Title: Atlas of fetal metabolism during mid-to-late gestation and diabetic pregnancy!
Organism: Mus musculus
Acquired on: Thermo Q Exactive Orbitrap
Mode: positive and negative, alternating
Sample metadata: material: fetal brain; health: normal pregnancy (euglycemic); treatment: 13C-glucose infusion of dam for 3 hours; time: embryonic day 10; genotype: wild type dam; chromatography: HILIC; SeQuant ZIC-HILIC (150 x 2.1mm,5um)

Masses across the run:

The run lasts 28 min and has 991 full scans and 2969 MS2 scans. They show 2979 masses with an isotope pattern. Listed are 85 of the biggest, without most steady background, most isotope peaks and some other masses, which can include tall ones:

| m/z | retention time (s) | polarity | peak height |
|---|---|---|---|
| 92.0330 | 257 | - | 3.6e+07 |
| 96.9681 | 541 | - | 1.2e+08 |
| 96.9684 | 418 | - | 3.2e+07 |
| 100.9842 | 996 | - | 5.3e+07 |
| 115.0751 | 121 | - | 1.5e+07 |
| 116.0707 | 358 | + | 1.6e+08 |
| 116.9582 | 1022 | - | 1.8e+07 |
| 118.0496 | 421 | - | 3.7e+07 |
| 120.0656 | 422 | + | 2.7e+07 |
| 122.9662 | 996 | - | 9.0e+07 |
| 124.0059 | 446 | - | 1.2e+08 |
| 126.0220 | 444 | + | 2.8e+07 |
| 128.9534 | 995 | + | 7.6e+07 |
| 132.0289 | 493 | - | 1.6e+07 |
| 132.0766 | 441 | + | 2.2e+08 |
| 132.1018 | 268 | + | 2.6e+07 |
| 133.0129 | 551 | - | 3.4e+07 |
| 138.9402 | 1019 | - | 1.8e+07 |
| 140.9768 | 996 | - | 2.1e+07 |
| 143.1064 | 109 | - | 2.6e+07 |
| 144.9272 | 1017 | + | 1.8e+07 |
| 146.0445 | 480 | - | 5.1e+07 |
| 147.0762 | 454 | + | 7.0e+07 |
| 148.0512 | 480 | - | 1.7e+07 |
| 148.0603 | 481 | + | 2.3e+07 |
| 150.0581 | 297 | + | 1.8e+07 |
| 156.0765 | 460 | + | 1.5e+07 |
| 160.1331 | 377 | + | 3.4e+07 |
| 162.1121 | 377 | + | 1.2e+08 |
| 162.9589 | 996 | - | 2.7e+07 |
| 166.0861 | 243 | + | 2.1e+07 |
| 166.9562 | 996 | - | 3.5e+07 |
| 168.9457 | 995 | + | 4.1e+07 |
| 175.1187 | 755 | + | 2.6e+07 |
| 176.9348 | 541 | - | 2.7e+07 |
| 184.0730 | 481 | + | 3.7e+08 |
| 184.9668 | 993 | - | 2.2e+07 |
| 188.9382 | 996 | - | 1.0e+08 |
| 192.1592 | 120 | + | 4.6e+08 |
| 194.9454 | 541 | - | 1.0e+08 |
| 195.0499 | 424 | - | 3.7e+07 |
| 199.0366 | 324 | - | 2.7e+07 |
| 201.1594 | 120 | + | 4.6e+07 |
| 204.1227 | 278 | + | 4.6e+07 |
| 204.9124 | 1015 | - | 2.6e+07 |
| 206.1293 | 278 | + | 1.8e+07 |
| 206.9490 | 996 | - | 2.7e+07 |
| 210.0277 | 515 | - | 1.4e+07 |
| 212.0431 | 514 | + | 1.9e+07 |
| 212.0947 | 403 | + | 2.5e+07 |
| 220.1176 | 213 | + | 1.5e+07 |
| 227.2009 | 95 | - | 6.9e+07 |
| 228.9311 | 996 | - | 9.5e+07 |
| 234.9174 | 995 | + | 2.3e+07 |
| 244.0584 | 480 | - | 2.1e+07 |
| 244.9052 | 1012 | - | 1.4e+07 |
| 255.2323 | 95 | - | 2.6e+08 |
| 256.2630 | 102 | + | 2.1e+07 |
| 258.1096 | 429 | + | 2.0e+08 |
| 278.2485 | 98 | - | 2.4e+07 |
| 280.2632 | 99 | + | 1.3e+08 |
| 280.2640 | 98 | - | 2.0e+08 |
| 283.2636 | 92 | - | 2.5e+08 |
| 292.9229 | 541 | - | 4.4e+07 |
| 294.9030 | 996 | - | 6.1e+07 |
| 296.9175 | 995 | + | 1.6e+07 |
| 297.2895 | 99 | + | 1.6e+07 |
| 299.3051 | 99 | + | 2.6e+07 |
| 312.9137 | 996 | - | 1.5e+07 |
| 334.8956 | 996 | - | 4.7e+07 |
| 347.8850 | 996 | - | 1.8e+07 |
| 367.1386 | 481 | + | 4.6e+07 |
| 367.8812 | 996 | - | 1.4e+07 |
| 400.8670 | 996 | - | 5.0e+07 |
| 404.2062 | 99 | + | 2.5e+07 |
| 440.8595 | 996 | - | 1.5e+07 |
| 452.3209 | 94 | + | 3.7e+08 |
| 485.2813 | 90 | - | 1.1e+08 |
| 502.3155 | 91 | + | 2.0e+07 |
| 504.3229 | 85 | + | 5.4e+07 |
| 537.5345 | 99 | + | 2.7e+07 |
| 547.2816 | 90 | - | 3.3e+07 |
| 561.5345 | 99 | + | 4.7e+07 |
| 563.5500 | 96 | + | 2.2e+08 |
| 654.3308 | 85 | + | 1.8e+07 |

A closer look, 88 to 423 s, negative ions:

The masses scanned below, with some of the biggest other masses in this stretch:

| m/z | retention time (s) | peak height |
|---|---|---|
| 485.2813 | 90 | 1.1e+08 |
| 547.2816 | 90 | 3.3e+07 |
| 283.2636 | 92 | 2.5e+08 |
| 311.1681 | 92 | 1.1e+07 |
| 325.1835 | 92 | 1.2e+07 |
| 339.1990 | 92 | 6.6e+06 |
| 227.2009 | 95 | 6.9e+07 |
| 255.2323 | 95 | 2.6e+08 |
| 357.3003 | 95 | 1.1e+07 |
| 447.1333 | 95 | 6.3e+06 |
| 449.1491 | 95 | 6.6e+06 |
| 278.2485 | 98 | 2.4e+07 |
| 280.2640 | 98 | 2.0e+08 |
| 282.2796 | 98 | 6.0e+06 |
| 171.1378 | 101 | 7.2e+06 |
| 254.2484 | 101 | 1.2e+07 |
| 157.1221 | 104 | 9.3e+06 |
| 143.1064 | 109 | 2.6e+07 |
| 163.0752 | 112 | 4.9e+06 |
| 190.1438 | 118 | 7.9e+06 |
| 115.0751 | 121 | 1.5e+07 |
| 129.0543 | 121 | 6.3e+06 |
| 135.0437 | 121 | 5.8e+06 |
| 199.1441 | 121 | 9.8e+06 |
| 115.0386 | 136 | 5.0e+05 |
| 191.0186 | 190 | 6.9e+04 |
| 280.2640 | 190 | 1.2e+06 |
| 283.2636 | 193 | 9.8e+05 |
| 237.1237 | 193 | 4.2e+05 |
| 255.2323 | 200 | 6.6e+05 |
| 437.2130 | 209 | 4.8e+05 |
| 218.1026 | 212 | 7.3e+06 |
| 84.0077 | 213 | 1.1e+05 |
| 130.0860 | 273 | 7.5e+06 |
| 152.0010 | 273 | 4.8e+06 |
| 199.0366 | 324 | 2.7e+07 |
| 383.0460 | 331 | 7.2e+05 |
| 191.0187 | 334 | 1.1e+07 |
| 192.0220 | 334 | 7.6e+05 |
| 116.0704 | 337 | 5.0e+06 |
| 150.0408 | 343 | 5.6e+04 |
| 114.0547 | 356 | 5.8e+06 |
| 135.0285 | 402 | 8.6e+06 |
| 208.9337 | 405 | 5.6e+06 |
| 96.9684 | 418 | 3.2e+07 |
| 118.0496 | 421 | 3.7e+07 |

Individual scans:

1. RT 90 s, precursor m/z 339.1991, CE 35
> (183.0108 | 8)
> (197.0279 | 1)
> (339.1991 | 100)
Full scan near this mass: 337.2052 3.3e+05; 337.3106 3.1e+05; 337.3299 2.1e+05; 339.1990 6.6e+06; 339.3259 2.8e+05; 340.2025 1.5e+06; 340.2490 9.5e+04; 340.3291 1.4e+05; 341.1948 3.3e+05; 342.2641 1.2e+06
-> C19H31O3S-; most likely C19H32O3S as [M-H]-. No structure assigned.

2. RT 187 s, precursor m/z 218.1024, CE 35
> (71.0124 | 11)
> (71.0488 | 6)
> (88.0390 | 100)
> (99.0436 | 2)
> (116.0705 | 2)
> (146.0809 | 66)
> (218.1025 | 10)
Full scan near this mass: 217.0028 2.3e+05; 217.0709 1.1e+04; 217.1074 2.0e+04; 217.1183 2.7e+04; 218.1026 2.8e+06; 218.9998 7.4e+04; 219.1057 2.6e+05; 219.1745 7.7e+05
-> Best structure, with high confidence: pantothenic acid, CC(C)(CO)C(O)C(=O)NCCC(=O)O (C9H17NO5, [M-H]-).

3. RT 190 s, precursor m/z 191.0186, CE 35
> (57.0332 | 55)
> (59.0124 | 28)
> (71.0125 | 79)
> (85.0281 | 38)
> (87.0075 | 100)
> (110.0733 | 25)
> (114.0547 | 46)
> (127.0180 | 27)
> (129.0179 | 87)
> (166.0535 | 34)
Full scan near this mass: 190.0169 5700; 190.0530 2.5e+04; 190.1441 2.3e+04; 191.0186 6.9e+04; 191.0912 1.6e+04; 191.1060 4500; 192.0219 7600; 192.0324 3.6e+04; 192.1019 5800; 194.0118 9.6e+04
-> Ion formula C6H7O7-; adduct and structure open.

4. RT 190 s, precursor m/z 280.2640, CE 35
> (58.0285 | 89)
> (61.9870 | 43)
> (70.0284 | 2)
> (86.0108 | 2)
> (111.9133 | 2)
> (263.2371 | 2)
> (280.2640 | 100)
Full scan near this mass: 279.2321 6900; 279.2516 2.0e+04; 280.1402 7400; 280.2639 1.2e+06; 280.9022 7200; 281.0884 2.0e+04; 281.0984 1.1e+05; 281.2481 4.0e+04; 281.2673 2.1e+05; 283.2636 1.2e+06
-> Best ion formula, uncertain: C18H34NO-.

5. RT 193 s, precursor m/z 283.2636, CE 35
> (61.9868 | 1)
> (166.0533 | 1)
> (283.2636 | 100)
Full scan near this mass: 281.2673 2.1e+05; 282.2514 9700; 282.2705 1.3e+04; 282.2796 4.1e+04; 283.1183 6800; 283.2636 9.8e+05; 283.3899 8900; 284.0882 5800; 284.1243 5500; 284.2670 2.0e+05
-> Ion formula C18H35O2-; adduct and structure open. This scan alone may not settle the call.

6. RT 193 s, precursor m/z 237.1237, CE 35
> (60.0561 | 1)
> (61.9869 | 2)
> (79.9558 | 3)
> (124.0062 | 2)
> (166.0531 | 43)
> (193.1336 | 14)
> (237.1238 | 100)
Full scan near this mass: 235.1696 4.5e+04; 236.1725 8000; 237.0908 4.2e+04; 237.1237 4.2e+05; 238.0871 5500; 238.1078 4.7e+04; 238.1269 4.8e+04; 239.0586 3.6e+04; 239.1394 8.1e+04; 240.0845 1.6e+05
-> Best ion formula, uncertain: C12H17N2O3-. This scan alone may not settle the call.

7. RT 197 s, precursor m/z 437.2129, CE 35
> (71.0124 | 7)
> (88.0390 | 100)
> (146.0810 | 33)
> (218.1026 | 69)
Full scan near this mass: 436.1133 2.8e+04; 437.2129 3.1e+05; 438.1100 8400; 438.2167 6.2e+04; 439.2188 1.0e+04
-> Appears at about the same time as scan 2, and the two masses fit one molecule, C9H17NO5, as [M-H]- there and [2M-H]- here. So this ion is probably C18H33N2O10-.

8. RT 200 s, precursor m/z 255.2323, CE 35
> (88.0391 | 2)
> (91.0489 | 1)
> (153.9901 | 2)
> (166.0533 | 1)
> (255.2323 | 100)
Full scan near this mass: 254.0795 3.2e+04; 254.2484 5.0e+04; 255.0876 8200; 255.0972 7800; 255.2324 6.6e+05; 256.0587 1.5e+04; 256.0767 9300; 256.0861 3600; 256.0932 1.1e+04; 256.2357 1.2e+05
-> Ion formula C16H31O2-; adduct and structure open.

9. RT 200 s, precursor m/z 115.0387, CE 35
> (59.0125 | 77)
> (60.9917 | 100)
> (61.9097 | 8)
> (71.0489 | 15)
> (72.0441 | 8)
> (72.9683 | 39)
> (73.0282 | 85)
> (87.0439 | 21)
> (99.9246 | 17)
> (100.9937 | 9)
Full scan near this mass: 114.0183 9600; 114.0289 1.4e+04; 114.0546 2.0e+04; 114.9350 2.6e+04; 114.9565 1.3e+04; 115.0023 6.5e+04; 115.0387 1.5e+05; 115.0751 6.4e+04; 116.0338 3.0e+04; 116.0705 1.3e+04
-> Losses from the precursor: C2H2O to 73.0282. No formula scored well. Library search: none. The spectrum may be mixed.

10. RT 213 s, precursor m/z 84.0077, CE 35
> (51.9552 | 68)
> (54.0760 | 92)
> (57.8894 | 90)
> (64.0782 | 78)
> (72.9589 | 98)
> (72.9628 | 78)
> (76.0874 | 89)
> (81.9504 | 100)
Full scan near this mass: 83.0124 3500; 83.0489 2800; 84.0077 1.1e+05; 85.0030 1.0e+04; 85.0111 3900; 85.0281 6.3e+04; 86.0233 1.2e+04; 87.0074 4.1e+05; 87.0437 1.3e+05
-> Reads as inorganic or metal-containing ion. (p = 0.65)

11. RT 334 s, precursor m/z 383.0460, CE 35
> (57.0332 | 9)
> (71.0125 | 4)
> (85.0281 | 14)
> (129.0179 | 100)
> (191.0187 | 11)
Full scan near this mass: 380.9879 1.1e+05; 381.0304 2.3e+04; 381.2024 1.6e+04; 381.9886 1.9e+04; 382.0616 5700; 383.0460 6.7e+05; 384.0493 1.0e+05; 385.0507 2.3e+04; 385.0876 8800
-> Ion formula C12H15O14-; adduct and structure open. This ion alone may not settle the call.

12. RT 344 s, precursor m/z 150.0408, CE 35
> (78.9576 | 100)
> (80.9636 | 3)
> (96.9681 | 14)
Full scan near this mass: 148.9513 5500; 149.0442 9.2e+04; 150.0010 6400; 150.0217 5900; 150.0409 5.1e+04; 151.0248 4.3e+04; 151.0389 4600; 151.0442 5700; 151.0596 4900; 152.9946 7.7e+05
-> Best ion formula, uncertain: C4H8NO5-. This scan alone may not settle the call. Much of the strong signal is not assigned to this ion.

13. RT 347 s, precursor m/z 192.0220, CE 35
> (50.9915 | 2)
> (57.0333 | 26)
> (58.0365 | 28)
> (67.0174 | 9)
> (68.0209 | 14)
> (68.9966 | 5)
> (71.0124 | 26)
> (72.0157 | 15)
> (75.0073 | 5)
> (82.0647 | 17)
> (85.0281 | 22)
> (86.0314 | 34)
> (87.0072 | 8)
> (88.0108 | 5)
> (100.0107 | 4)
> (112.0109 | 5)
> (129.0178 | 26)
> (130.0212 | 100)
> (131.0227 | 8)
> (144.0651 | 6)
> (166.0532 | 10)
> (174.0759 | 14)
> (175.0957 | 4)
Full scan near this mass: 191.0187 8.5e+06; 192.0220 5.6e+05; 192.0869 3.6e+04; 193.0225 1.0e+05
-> Best ion formula, uncertain: C6H7O7-. The selected precursor is its M+1 isotope peak.

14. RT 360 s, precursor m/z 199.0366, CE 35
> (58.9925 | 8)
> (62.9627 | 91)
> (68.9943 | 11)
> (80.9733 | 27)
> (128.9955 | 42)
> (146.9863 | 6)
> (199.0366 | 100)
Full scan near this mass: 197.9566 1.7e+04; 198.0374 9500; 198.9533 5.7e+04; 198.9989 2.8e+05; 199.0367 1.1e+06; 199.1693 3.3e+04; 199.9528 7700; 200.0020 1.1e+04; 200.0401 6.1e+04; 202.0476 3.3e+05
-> Best ion formula, uncertain: C5H12O6P-.

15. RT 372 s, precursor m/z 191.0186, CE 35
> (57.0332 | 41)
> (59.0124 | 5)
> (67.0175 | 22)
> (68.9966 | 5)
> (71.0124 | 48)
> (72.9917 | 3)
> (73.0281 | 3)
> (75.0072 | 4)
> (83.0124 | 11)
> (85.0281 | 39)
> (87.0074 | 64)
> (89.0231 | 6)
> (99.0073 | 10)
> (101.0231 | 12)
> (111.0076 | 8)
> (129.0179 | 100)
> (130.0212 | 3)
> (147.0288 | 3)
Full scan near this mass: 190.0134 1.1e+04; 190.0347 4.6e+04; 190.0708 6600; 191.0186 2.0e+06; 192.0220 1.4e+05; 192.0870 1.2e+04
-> Ion formula C6H7O7-; adduct and structure open.

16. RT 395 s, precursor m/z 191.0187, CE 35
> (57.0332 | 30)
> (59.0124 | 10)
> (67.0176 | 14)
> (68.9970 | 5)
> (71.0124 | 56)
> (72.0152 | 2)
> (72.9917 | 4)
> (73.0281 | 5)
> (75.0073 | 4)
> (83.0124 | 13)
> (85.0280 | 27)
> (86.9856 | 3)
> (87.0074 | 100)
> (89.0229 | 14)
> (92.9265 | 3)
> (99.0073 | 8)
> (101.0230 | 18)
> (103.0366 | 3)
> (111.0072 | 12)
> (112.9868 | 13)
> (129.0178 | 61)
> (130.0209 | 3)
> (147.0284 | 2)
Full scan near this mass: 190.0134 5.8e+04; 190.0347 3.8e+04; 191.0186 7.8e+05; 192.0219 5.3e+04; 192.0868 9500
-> Ion formula C6H7O7-; adduct and structure open.

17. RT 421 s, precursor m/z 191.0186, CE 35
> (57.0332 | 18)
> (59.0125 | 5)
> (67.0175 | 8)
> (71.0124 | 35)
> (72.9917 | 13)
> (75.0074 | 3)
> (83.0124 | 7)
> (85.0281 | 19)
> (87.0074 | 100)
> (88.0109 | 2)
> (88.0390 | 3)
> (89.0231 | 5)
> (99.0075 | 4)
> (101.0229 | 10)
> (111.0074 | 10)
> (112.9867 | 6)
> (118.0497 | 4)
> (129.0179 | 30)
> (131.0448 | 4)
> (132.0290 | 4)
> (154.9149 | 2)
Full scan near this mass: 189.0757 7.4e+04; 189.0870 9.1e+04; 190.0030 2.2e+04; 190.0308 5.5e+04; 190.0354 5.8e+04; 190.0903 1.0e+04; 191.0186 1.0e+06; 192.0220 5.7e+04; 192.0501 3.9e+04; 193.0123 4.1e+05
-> Ion formula C6H7O7-; adduct and structure open.

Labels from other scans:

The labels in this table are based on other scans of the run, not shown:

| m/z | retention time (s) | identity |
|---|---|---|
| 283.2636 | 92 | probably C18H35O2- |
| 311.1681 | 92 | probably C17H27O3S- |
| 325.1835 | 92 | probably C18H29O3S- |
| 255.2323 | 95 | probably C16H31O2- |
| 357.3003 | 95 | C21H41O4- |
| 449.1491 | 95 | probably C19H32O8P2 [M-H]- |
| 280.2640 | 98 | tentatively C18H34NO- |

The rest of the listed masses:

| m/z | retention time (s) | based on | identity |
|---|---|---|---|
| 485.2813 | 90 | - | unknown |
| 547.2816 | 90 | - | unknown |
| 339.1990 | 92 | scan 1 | probably C19H32O3S [M-H]- |
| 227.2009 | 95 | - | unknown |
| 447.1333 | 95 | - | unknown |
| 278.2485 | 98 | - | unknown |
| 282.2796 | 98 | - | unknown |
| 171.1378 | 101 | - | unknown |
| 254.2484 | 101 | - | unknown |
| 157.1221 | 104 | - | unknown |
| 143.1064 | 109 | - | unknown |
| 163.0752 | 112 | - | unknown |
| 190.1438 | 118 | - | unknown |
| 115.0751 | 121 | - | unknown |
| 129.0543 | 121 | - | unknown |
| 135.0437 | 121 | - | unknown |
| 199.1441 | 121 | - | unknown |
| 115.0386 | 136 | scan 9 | unknown |
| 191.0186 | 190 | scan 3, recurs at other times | probably C6H7O7- (perhaps background, or a peak's tail) |
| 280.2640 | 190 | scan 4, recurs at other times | tentatively C18H34NO- (perhaps background, or a peak's tail) |
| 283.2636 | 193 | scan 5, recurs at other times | probably C18H35O2- (perhaps background, or a peak's tail) |
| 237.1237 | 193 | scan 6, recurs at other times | tentatively C12H17N2O3- (perhaps background, or a peak's tail) |
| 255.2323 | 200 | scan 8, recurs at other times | probably C16H31O2- (perhaps background, or a peak's tail) |
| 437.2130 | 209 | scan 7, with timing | probably [2M-H]- of the molecule that gives 218.1026 (likely pantothenic acid) |
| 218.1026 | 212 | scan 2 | likely pantothenic acid, C9H17NO5 [M-H]- |
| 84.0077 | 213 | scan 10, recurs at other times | probably an inorganic or metal-containing ion (perhaps background, or a peak's tail) |
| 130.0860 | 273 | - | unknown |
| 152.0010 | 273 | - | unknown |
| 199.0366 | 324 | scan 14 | tentatively C5H12O6P- |
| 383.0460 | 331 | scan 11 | probably C12H15O14- |
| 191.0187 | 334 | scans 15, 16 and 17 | probably C6H7O7- |
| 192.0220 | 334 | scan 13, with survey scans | probably an isotope peak of 191.0187 |
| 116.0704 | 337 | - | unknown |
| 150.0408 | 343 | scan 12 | tentatively C4H8NO5- (the spectrum may be mixed) |
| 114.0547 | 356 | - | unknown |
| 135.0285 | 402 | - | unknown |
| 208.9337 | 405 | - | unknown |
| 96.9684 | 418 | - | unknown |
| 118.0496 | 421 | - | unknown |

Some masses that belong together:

- At 212 s, 2 masses probably come from one molecule, likely pantothenic acid (C9H17NO5): 218.1026 [M-H]- and 437.2130 [2M-H]-.